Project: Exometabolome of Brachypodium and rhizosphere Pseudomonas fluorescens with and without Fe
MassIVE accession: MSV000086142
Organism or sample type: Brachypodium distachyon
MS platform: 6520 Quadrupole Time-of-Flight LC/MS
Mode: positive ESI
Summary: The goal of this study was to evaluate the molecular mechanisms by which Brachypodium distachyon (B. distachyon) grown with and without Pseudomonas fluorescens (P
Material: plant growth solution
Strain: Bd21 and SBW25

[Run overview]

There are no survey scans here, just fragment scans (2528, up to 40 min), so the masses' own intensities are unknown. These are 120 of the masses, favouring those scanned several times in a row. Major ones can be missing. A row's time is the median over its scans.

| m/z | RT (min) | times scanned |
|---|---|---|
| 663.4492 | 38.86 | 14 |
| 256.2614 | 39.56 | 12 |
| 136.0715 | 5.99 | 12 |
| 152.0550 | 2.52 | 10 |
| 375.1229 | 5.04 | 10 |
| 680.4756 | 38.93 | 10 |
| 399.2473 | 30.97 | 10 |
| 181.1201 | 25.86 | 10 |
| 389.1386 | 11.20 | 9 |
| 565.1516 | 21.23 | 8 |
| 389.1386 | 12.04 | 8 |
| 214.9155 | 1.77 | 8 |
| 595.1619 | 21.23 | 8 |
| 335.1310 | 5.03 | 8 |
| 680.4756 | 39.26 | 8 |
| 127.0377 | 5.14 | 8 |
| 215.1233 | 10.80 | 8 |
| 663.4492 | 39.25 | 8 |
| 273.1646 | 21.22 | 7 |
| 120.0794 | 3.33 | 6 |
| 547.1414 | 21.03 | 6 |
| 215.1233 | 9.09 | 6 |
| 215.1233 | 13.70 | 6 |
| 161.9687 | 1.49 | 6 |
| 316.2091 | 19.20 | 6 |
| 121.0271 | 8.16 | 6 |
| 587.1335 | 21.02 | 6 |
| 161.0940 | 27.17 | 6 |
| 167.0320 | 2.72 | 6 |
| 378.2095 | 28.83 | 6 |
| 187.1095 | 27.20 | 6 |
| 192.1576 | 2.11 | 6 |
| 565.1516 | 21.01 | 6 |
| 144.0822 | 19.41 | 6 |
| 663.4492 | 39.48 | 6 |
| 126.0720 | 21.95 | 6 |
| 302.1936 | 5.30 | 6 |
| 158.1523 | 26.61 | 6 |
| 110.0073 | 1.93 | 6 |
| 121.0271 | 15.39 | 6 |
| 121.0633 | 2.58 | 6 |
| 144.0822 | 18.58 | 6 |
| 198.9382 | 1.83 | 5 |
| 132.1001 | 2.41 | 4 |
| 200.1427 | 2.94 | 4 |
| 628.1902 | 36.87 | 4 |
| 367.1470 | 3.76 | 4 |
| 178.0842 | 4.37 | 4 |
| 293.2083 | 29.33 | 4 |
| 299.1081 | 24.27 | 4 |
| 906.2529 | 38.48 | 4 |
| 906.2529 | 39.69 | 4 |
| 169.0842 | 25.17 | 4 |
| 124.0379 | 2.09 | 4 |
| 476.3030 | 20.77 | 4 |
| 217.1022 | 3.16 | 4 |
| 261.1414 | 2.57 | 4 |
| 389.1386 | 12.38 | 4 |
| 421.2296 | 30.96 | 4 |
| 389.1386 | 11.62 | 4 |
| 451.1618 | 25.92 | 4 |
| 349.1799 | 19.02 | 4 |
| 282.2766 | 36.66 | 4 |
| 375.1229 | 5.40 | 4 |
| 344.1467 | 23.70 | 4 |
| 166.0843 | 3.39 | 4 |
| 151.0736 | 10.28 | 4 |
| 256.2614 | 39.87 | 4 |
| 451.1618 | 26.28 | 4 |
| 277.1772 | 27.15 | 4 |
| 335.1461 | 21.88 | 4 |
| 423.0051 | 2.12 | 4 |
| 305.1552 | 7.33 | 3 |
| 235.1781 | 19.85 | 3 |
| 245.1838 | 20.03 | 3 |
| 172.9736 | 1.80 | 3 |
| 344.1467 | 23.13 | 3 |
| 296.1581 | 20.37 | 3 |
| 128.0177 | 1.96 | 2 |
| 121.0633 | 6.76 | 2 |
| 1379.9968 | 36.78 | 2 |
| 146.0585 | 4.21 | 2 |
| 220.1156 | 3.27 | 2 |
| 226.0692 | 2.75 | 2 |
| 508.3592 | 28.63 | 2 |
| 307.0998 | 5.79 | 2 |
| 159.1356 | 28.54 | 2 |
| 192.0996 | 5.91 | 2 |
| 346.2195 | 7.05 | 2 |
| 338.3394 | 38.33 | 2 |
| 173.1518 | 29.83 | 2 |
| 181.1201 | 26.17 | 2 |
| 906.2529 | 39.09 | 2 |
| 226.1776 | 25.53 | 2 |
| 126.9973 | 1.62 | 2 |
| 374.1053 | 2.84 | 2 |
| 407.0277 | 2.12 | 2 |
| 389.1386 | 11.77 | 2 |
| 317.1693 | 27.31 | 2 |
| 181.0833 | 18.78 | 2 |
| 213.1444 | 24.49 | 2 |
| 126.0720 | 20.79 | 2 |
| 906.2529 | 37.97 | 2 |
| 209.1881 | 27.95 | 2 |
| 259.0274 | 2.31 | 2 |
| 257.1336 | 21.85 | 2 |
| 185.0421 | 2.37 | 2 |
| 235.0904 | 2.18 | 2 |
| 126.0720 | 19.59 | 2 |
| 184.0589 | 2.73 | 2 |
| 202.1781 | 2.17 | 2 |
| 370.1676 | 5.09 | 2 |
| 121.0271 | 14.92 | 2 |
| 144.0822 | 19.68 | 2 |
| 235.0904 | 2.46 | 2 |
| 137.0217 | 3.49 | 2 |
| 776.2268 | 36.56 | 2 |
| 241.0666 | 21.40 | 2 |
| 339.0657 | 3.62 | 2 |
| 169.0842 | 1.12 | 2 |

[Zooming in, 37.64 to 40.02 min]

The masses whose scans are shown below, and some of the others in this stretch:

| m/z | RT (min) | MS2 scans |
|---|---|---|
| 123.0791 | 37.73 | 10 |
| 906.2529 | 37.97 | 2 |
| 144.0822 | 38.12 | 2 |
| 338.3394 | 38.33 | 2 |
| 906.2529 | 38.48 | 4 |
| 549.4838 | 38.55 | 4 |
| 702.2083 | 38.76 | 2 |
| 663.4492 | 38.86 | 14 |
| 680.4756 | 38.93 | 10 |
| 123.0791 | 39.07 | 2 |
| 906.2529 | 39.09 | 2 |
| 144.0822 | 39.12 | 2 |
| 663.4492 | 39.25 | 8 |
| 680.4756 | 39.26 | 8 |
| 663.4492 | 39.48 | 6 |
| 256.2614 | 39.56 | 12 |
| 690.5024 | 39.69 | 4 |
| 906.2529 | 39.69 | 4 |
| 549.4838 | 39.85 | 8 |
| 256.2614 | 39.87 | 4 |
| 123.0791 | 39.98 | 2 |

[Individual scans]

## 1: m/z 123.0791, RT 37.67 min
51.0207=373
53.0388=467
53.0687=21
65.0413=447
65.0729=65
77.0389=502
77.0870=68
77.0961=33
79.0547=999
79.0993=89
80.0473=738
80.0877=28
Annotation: Composition C8H11O+; not identified further. This scan alone may not settle the call.

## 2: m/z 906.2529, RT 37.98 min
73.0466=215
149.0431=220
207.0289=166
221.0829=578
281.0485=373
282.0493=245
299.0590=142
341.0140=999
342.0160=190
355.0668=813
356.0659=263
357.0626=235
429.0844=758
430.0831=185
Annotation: Unassigned.

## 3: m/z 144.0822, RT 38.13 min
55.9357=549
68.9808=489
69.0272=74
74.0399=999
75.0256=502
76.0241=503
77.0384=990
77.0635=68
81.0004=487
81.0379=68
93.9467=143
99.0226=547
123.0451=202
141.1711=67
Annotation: Ion formula probably C7H14NS+. This scan alone may not settle the call. Much of the strong signal is not assigned to this ion.

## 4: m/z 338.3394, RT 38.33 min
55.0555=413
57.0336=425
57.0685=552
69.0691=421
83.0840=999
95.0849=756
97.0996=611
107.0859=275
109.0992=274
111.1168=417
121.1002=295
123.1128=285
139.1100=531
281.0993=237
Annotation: C22H44NO+; most likely C22H43NO as [M+H]+. No structure assigned. Estimated probability 0.86.
Assigned peaks:
- 139.1100: C9H15O+
- 121.1002: C9H13+
- 111.1168: C8H15+
- 97.0996: C7H13+
- 95.0849: C7H11+
- 83.0840: C6H11+
- 69.0691: C5H9+
- 57.0685: C4H9+
- 57.0336: C3H5O+

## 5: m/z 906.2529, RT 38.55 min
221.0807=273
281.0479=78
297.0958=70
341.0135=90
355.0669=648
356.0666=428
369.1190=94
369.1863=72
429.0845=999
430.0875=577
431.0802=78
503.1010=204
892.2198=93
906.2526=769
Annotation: Reads as siloxane background ion. Estimated probability 0.95.

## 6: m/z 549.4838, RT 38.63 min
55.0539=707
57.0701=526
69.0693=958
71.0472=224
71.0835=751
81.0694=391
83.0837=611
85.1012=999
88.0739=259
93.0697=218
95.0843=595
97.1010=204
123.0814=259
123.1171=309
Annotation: Ion formula probably C35H65O4+. This scan alone may not settle the call. Estimated probability 0.84.
Assigned peaks:
- 97.1010: C7H13+
- 95.0843: C7H11+
- 93.0697: C7H9+
- 85.1012: C6H13+
- 81.0694: C6H9+
- 69.0693: C5H9+
- 57.0701: C4H9+
- 55.0539: C4H7+

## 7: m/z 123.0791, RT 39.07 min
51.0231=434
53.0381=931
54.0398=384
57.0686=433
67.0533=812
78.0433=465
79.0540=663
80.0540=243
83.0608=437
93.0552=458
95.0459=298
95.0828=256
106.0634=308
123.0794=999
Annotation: Ion formula probably C8H11O+. Estimated probability 0.74.
Assigned peaks:
- 123.0794: C8H11O+ (precursor)
- 79.0540: C6H7+
- 67.0533: C5H7+
- 57.0686: C4H9+
- 53.0381: C4H5+
- 51.0231: C4H3+

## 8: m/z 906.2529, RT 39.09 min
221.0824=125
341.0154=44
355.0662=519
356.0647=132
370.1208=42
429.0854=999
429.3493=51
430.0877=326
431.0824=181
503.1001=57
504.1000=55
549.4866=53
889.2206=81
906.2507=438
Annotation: Reads as siloxane background ion. This scan alone may not settle the call. Estimated probability 0.93.

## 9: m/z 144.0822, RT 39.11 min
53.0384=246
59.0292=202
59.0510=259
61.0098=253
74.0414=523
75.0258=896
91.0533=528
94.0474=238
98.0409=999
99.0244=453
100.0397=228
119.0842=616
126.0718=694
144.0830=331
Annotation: Losses from the precursor: H2O to 126.0718, C2H7N to 99.0244, C2H6O to 98.0409. By mass alone: 53.0384 C4H5+.

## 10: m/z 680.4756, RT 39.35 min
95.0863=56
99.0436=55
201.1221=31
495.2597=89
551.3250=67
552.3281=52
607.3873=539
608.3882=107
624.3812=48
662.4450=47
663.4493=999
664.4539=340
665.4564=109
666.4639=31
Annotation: Tentatively Tris(2,4-di-tert-butylphenyl)phosphate, CC(C)(C)c1ccc(OP(=O)(Oc2ccc(C(C)(C)C)cc2C(C)(C)C)Oc2ccc(C(C)(C)C)cc2C(C)(C)C)c(C(C)(C)C)c1 (C42H63O4P, [M+NH4]+). Estimated probability 0.63.
Assigned peaks:
- 663.4493: C42H64O4P+
- 607.3873: C38H56O4P+
- 551.3250: C34H48O4P+
- 495.2597: C30H40O4P+
Possible structures for C42H63O4P [M+NH4]+ (probability):
- Tris(2,4-di-tert-butylphenyl)phosphate, CC(C)(C)c1ccc(OP(=O)(Oc2ccc(C(C)(C)C)cc2C(C)(C)C)Oc2ccc(C(C)(C)C)cc2C(C)(C)C)c(C(C)(C)C)c1, p=0.63
- something else, p=0.37

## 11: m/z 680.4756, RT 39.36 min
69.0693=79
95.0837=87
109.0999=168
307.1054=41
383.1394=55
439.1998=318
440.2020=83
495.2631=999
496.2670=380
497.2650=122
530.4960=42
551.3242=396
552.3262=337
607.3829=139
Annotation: Tentatively Tris(2,4-di-tert-butylphenyl)phosphate, CC(C)(C)c1ccc(OP(=O)(Oc2ccc(C(C)(C)C)cc2C(C)(C)C)Oc2ccc(C(C)(C)C)cc2C(C)(C)C)c(C(C)(C)C)c1 or a related isomer (C42H63O4P, [M+NH4]+). Estimated probability 0.53.
Assigned peaks:
- 607.3829: C38H56O4P+
- 551.3242: C34H48O4P+
- 497.2650: C29H40NO4P+•
- 495.2631: C30H40O4P+
- 439.1998: C26H32O4P+
- 383.1394: C22H24O4P+
- 307.1054: C16H20O4P+
- 109.0999: C8H13+
- 95.0837: C7H11+
- 69.0693: C5H9+
Possible structures for C42H63O4P [M+NH4]+ (probability):
- Tris(2,4-di-tert-butylphenyl)phosphate, CC(C)(C)c1ccc(OP(=O)(Oc2ccc(C(C)(C)C)cc2C(C)(C)C)Oc2ccc(C(C)(C)C)cc2C(C)(C)C)c(C(C)(C)C)c1, p=0.13
- tris(3,5-ditert-butylphenyl) phosphate, CC(C)(C)c1cc(OP(=O)(Oc2cc(C(C)(C)C)cc(C(C)(C)C)c2)Oc2cc(C(C)(C)C)cc(C(C)(C)C)c2)cc(C(C)(C)C)c1, p=0.03
- something else, p=0.84

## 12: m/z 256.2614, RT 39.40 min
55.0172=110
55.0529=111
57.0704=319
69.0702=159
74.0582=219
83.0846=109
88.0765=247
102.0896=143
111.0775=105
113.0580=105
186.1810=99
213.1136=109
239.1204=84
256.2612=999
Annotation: C16H34NO+; most likely C16H33NO as [M+H]+. No structure assigned.

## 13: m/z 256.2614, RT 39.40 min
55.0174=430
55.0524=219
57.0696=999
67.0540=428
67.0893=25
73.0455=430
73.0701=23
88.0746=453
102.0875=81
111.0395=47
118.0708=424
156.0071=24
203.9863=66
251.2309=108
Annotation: C16H34NO+; most likely C16H33NO as [M+H]+. No structure assigned. Estimated probability 0.84.
Assigned peaks:
- 88.0746: C4H10NO+
- 67.0540: C5H7+
- 57.0696: C4H9+
- 55.0174: C3H3O+

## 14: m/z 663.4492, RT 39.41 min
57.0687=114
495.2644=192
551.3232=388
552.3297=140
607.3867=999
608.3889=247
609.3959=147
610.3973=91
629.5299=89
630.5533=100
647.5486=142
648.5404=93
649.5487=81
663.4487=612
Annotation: C42H64O4P+; most likely C42H63O4P as [M+H]+. No structure assigned. Estimated probability 0.81. Likely class: Organic phosphoric acids and derivatives.
Assigned peaks:
- 663.4487: C42H64O4P+ (precursor)
- 607.3867: C38H56O4P+
- 552.3297: C34H49O4P+•
- 551.3232: C34H48O4P+
- 495.2644: C30H40O4P+
- 57.0687: C4H9+
Possible structures for C42H63O4P [M+H]+ (probability):
- Tris(2,4-di-tert-butylphenyl)phosphate, CC(C)(C)c1ccc(OP(=O)(Oc2ccc(C(C)(C)C)cc2C(C)(C)C)Oc2ccc(C(C)(C)C)cc2C(C)(C)C)c(C(C)(C)C)c1, p=0.31
- something else, p=0.69

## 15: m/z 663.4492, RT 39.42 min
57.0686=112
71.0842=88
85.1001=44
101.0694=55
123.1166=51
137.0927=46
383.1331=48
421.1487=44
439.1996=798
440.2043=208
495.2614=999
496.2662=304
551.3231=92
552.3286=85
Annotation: [M+H]+ of C42H63O4P; probably Tris(2,4-di-tert-butylphenyl)phosphate, CC(C)(C)c1ccc(OP(=O)(Oc2ccc(C(C)(C)C)cc2C(C)(C)C)Oc2ccc(C(C)(C)C)cc2C(C)(C)C)c(C(C)(C)C)c1 or a near isomer. Estimated probability 0.80.
Assigned peaks:
- 551.3231: C34H48O4P+
- 495.2614: C30H40O4P+
- 439.1996: C26H32O4P+
- 123.1166: C9H15+
- 85.1001: C6H13+
- 71.0842: C5H11+
- 57.0686: C4H9+
Possible structures for C42H63O4P [M+H]+ (probability):
- Tris(2,4-di-tert-butylphenyl)phosphate, CC(C)(C)c1ccc(OP(=O)(Oc2ccc(C(C)(C)C)cc2C(C)(C)C)Oc2ccc(C(C)(C)C)cc2C(C)(C)C)c(C(C)(C)C)c1, p=0.47
- tris(3,4-ditert-butylphenyl) phosphate, CC(C)(C)c1ccc(OP(=O)(Oc2ccc(C(C)(C)C)c(C(C)(C)C)c2)Oc2ccc(C(C)(C)C)c(C(C)(C)C)c2)cc1C(C)(C)C, p=0.05
- tris(3,5-ditert-butylphenyl) phosphate, CC(C)(C)c1cc(OP(=O)(Oc2cc(C(C)(C)C)cc(C(C)(C)C)c2)Oc2cc(C(C)(C)C)cc(C(C)(C)C)c2)cc(C(C)(C)C)c1, p=0.04
- tris(2,3-ditert-butylphenyl) phosphate, CC(C)(C)c1cccc(OP(=O)(Oc2cccc(C(C)(C)C)c2C(C)(C)C)Oc2cccc(C(C)(C)C)c2C(C)(C)C)c1C(C)(C)C, p=0.04
- something else, p=0.40

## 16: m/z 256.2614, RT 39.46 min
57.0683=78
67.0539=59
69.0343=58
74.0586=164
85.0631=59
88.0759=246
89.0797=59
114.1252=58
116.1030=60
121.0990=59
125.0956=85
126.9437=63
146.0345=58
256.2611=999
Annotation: Tentatively Palmitamide, CCCCCCCCCCCCCCCC(N)=O or a related isomer (C16H33NO, [M+H]+). This scan alone may not settle the call. Estimated probability 0.57.
Assigned peaks:
- 256.2611: C16H34NO+ (precursor)
- 125.0956: C8H13O+
- 88.0759: C4H10NO+
- 85.0631: C5H9O+
- 74.0586: C3H8NO+
- 67.0539: C5H7+
Possible structures for C16H33NO [M+H]+ (probability):
- Palmitamide, CCCCCCCCCCCCCCCC(N)=O, p=0.39
- something else, p=0.61

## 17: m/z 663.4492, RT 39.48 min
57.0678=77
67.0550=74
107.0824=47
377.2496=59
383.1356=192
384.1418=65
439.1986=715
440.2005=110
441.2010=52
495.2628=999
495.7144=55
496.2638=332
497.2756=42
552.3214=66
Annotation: C42H64O4P+; most likely C42H63O4P as [M+H]+. No structure assigned. Estimated probability 0.77. Likely class: Organic phosphoric acids and derivatives.
Assigned peaks:
- 497.2756: C30H42O4P+
- 495.2628: C30H40O4P+
- 439.1986: C26H32O4P+
- 383.1356: C22H24O4P+
Possible structures for C42H63O4P [M+H]+ (probability):
- Tris(2,4-di-tert-butylphenyl)phosphate, CC(C)(C)c1ccc(OP(=O)(Oc2ccc(C(C)(C)C)cc2C(C)(C)C)Oc2ccc(C(C)(C)C)cc2C(C)(C)C)c(C(C)(C)C)c1, p=0.19
- tris(2,6-ditert-butylphenyl) phosphate, CC(C)(C)c1cccc(C(C)(C)C)c1OP(=O)(Oc1c(C(C)(C)C)cccc1C(C)(C)C)Oc1c(C(C)(C)C)cccc1C(C)(C)C, p=0.04
- something else, p=0.77

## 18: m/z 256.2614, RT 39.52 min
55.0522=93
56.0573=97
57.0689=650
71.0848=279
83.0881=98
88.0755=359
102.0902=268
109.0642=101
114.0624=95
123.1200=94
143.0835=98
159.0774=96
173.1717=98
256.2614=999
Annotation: C16H34NO+; most likely C16H33NO as [M+H]+. No structure assigned. Estimated probability 0.94.
Assigned peaks:
- 256.2614: C16H34NO+ (precursor)
- 102.0902: C5H12NO+
- 88.0755: C4H10NO+
- 71.0848: C5H11+
- 57.0689: C4H9+

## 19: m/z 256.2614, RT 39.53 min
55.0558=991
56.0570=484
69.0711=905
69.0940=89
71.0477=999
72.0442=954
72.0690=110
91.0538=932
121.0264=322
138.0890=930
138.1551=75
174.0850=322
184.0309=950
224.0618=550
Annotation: C16H34NO+; most likely C16H33NO as [M+H]+. No structure assigned. Much of the strong signal is not assigned to this ion.

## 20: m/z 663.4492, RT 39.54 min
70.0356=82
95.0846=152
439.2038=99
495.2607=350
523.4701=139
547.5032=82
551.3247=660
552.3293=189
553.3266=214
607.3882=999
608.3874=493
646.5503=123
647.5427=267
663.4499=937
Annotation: C42H64O4P+; most likely C42H63O4P as [M+H]+. No structure assigned. Estimated probability 0.79. Likely class: Organic phosphoric acids and derivatives.
Assigned peaks:
- 663.4499: C42H64O4P+ (precursor)
- 607.3882: C38H56O4P+
- 551.3247: C34H48O4P+
- 495.2607: C30H40O4P+
- 95.0846: C7H11+
Possible structures for C42H63O4P [M+H]+ (probability):
- Tris(2,4-di-tert-butylphenyl)phosphate, CC(C)(C)c1ccc(OP(=O)(Oc2ccc(C(C)(C)C)cc2C(C)(C)C)Oc2ccc(C(C)(C)C)cc2C(C)(C)C)c(C(C)(C)C)c1, p=0.43
- something else, p=0.57

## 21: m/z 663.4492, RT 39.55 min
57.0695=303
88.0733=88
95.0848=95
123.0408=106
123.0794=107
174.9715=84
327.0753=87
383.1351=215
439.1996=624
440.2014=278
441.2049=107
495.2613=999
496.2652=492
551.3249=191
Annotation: [M+H]+ of C42H63O4P; probably Tris(2,4-di-tert-butylphenyl)phosphate, CC(C)(C)c1ccc(OP(=O)(Oc2ccc(C(C)(C)C)cc2C(C)(C)C)Oc2ccc(C(C)(C)C)cc2C(C)(C)C)c(C(C)(C)C)c1 or a near isomer. Estimated probability 0.73.
Assigned peaks:
- 551.3249: C34H48O4P+
- 495.2613: C30H40O4P+
- 439.1996: C26H32O4P+
- 383.1351: C22H24O4P+
- 327.0753: C18H16O4P+
- 123.0794: C8H11O+
- 95.0848: C7H11+
- 57.0695: C4H9+
Possible structures for C42H63O4P [M+H]+ (probability):
- Tris(2,4-di-tert-butylphenyl)phosphate, CC(C)(C)c1ccc(OP(=O)(Oc2ccc(C(C)(C)C)cc2C(C)(C)C)Oc2ccc(C(C)(C)C)cc2C(C)(C)C)c(C(C)(C)C)c1, p=0.50
- tris(3,4-ditert-butylphenyl) phosphate, CC(C)(C)c1ccc(OP(=O)(Oc2ccc(C(C)(C)C)c(C(C)(C)C)c2)Oc2ccc(C(C)(C)C)c(C(C)(C)C)c2)cc1C(C)(C)C, p=0.04
- tris(2,5-ditert-butylphenyl) phosphate, CC(C)(C)c1ccc(C(C)(C)C)c(OP(=O)(Oc2cc(C(C)(C)C)ccc2C(C)(C)C)Oc2cc(C(C)(C)C)ccc2C(C)(C)C)c1, p=0.04
- tris(3,5-ditert-butylphenyl) phosphate, CC(C)(C)c1cc(OP(=O)(Oc2cc(C(C)(C)C)cc(C(C)(C)C)c2)Oc2cc(C(C)(C)C)cc(C(C)(C)C)c2)cc(C(C)(C)C)c1, p=0.03
- tris(2,6-ditert-butylphenyl) phosphate, CC(C)(C)c1cccc(C(C)(C)C)c1OP(=O)(Oc1c(C(C)(C)C)cccc1C(C)(C)C)Oc1c(C(C)(C)C)cccc1C(C)(C)C, p=0.03
- something else, p=0.36

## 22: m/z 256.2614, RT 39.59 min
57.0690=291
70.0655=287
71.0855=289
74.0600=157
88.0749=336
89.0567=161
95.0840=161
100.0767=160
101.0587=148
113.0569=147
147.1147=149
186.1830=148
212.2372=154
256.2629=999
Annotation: C16H34NO+; most likely C16H33NO as [M+H]+. No structure assigned. Estimated probability 0.82.
Assigned peaks:
- 256.2629: C16H34NO+ (precursor)
- 186.1830: C11H24NO+
- 95.0840: C7H11+
- 88.0749: C4H10NO+
- 74.0600: C3H8NO+
- 71.0855: C5H11+
- 70.0655: C4H8N+
- 57.0690: C4H9+

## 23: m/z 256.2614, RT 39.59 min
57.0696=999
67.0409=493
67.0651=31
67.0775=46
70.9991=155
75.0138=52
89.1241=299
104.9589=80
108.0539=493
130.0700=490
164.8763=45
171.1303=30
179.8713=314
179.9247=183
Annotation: Ion formula probably C16H34NO+. Much of the strong signal is not assigned to this ion.

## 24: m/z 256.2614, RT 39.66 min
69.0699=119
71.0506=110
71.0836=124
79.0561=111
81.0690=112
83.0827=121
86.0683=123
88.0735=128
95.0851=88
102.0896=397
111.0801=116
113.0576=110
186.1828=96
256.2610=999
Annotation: Composition C16H34NO+; not identified further.

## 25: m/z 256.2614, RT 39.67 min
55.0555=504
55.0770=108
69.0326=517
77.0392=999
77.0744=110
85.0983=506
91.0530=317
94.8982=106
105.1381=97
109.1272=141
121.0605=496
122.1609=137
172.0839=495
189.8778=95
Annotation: Ion formula probably C16H34NO+.

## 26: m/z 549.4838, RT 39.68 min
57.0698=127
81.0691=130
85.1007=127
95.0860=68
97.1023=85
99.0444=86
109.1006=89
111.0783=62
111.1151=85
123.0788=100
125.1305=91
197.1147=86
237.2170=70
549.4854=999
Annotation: Ion formula probably C35H65O4+.

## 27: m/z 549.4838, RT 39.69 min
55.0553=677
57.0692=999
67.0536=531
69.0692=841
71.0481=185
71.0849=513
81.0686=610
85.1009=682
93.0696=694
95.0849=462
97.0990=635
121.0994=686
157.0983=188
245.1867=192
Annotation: C35H65O4+; most likely C35H66O5 as [M+H-H2O]+. No structure assigned. Estimated probability 0.90. Likely class: Glycerolipids. This scan alone may not settle the call.
Assigned peaks:
- 245.1867: C17H25O+
- 121.0994: C9H13+
- 95.0849: C7H11+
- 93.0696: C7H9+
- 85.1009: C6H13+
- 81.0686: C6H9+
- 71.0849: C5H11+
- 71.0481: C4H7O+
- 69.0692: C5H9+
- 67.0536: C5H7+
- 57.0692: C4H9+

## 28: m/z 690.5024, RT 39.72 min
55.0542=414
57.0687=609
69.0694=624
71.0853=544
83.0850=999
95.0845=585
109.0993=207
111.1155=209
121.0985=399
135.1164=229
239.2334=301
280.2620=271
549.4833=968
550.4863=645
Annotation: [M+H]+ of PE 32:1, C37H72NO8P (rule-based lipid annotation). Sum composition; the individual chains are not resolved.
Assigned peaks:
- 549.4833: C35H65O4+
- 280.2620: C18H34NO+
- 239.2334: C16H31O+
- 135.1164: C10H15+
- 111.1155: C8H15+
- 109.0993: C8H13+
- 95.0845: C7H11+
- 83.0850: C6H11+
- 71.0853: C5H11+
- 69.0694: C5H9+
- 57.0687: C4H9+
- 55.0542: C4H7+

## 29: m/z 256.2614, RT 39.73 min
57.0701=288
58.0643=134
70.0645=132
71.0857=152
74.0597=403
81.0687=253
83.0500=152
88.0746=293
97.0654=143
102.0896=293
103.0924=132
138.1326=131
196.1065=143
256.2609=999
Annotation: [M+H]+ of C16H33NO; probably Palmitamide, CCCCCCCCCCCCCCCC(N)=O or a near isomer. Estimated probability 0.80.
Assigned peaks:
- 256.2609: C16H34NO+ (precursor)
- 102.0896: C5H12NO+
- 88.0746: C4H10NO+
- 81.0687: C6H9+
- 74.0597: C3H8NO+
- 71.0857: C5H11+
- 70.0645: C4H8N+
- 58.0643: C3H8N+
- 57.0701: C4H9+
Possible structures for C16H33NO [M+H]+ (probability):
- Palmitamide, CCCCCCCCCCCCCCCC(N)=O, p=0.45
- something else, p=0.55

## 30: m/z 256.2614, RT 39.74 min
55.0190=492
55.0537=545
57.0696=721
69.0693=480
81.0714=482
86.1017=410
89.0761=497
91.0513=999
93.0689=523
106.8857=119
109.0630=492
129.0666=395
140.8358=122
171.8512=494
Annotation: Ion formula probably C16H34NO+. Much of the strong signal is not assigned to this ion.

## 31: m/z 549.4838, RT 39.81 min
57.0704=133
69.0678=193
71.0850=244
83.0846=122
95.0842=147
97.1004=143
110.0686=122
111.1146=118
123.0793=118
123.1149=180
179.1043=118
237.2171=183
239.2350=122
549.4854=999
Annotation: Ion formula probably C35H65O4+. Estimated probability 0.85.
Assigned peaks:
- 549.4854: C35H65O4+ (precursor)
- 239.2350: C16H31O+
- 179.1043: C11H15O2+
- 123.1149: C9H15+
- 123.0793: C8H11O+
- 97.1004: C7H13+
- 95.0842: C7H11+
- 83.0846: C6H11+
- 71.0850: C5H11+
- 57.0704: C4H9+

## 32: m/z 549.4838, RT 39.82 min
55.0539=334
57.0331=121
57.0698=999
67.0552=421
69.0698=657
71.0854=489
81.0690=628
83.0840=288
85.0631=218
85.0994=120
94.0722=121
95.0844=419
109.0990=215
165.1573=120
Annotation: C35H65O4+; most likely C35H66O5 as [M+H-H2O]+. No structure assigned. Estimated probability 0.90. Likely class: Glycerolipids.
Assigned peaks:
- 95.0844: C7H11+
- 85.0994: C6H13+
- 85.0631: C5H9O+
- 83.0840: C6H11+
- 81.0690: C6H9+
- 71.0854: C5H11+
- 69.0698: C5H9+
- 57.0698: C4H9+
- 57.0331: C3H5O+
- 55.0539: C4H7+

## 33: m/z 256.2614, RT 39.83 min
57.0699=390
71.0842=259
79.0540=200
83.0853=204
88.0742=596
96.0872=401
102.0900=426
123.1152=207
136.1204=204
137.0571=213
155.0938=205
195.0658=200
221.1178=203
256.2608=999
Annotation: C16H34NO+; most likely C16H33NO as [M+H]+. No structure assigned.

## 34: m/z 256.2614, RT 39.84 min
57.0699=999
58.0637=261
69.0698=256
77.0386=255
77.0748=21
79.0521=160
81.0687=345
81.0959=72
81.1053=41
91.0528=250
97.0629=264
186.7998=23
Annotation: Composition C16H34NO+; not identified further. Estimated probability 0.94.
Assigned peaks:
- 97.0629: C6H9O+
- 81.0687: C6H9+
- 69.0698: C5H9+
- 58.0637: C3H8N+
- 57.0699: C4H9+

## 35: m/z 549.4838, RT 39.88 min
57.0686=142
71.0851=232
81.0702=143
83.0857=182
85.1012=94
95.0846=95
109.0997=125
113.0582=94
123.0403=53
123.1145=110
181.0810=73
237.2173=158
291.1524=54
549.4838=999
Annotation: Composition C35H65O4+; not identified further. This scan alone may not settle the call.

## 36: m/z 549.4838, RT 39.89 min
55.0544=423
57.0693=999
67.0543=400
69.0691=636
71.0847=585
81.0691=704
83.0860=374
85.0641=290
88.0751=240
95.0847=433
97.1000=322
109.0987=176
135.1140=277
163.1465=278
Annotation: By mass alone: 163.1465 C12H19+, 97.1000 C7H13+, 95.0847 C7H11+, 88.0751 C4H10NO+, 81.0691 C6H9+, 71.0847 C5H11+, 69.0691 C5H9+, 67.0543 C5H7+, 57.0693 C4H9+, 55.0544 C4H7+.

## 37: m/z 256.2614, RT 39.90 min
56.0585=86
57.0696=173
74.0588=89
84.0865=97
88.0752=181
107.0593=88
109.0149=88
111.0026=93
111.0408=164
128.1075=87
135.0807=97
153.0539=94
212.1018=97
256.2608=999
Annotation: C16H34NO+; most likely C16H33NO as [M+H]+. No structure assigned.

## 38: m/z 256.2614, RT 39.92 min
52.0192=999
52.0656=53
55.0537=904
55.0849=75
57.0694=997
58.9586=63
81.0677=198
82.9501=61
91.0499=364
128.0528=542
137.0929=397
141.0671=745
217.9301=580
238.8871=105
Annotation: Composition C16H34NO+; not identified further. Much of the strong signal is not assigned to this ion.

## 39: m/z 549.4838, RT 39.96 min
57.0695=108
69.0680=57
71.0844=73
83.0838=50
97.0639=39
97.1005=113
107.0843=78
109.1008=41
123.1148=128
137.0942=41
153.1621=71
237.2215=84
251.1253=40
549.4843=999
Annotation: Composition C35H65O4+; not identified further. This scan alone may not settle the call.

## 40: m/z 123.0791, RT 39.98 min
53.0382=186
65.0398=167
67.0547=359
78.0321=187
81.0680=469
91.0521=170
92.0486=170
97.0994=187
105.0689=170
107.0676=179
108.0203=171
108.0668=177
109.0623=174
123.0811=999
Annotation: Losses from the precursor: H2O to 105.0689, CH4O to 91.0521, C2H2O to 81.0680. By mass alone: 105.0689 C8H9+, 92.0486 C6H6N+, 53.0382 C4H5+.

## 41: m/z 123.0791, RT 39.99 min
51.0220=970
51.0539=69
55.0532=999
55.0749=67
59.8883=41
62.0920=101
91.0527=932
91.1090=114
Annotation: C8H11O+; most likely C8H10O as [M+H]+. No structure assigned. Estimated probability 0.73.
Assigned peaks:
- 91.0527: C7H7+
- 55.0532: C4H7+
- 51.0220: C4H3+
Possible structures for C8H10O [M+H]+ (probability):
- 2-Methylanisole, COc1ccccc1C, p=0.06
- 2-methylhept-2-en-6-ynal, C#CCCC=C(C)C=O, p=0.04
- oct-4-en-6-ynal, CC#CC=CCCC=O, p=0.04
- something else, p=0.86

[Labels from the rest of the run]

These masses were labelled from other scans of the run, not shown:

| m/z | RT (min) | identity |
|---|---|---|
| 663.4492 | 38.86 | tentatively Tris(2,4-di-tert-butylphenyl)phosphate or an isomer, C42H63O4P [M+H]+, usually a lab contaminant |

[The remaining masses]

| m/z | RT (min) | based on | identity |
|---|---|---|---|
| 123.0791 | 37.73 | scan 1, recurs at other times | probably C8H11O+ (perhaps background, or a peak's tail) |
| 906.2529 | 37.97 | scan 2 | not assigned |
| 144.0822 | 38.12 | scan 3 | tentatively C7H14NS+ (the spectrum may be mixed) |
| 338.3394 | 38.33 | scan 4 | probably C22H43NO [M+H]+ |
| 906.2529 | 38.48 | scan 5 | probably a siloxane background ion |
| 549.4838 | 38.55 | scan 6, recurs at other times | tentatively C35H65O4+ (perhaps background, or a peak's tail) |
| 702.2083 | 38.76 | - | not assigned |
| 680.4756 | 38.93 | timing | probably [M+NH4]+ of the molecule that gives 663.4492 (tentatively Tris(2,4-di-tert-butylphenyl)phosphate or an isomer), usually a lab contaminant |
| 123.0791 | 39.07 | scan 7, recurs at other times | tentatively C8H11O+ (perhaps background, or a peak's tail) |
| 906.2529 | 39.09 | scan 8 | probably a siloxane background ion |
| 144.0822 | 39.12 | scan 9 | not assigned |
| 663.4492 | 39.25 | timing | probably [M+H]+ of the molecule that gives 680.4756 (tentatively Tris(2,4-di-tert-butylphenyl)phosphate), usually a lab contaminant |
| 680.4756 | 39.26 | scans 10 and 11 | tentatively Tris(2,4-di-tert-butylphenyl)phosphate, C42H63O4P [M+NH4]+, usually a lab contaminant |
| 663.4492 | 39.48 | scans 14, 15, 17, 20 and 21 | likely Tris(2,4-di-tert-butylphenyl)phosphate or an isomer, C42H63O4P [M+H]+, usually a lab contaminant |
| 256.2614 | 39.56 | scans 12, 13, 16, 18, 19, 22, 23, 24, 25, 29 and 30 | likely Palmitamide or an isomer, C16H33NO [M+H]+, usually a lab contaminant |
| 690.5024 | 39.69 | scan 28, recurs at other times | PE 32:1, C37H72NO8P [M+H]+ (perhaps background, or a peak's tail) |
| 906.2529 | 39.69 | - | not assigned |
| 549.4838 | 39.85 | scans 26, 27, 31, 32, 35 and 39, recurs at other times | probably C35H66O5 [M+H-H2O]+ (perhaps background, or a peak's tail) |
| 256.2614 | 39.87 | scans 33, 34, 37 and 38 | probably C16H33NO [M+H]+ |
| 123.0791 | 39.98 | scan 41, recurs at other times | probably C8H10O [M+H]+ (perhaps background, or a peak's tail) |

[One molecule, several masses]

- At 38.86 min, 2 masses probably come from one molecule, tentatively Tris(2,4-di-tert-butylphenyl)phosphate or an isomer (C42H63O4P), usually a lab contaminant: 663.4492 [M+H]+ and 680.4756 [M+NH4]+.
- At 39.26 min, 2 masses probably come from one molecule, tentatively Tris(2,4-di-tert-butylphenyl)phosphate (C42H63O4P), usually a lab contaminant: 680.4756 [M+NH4]+ and 663.4492 [M+H]+.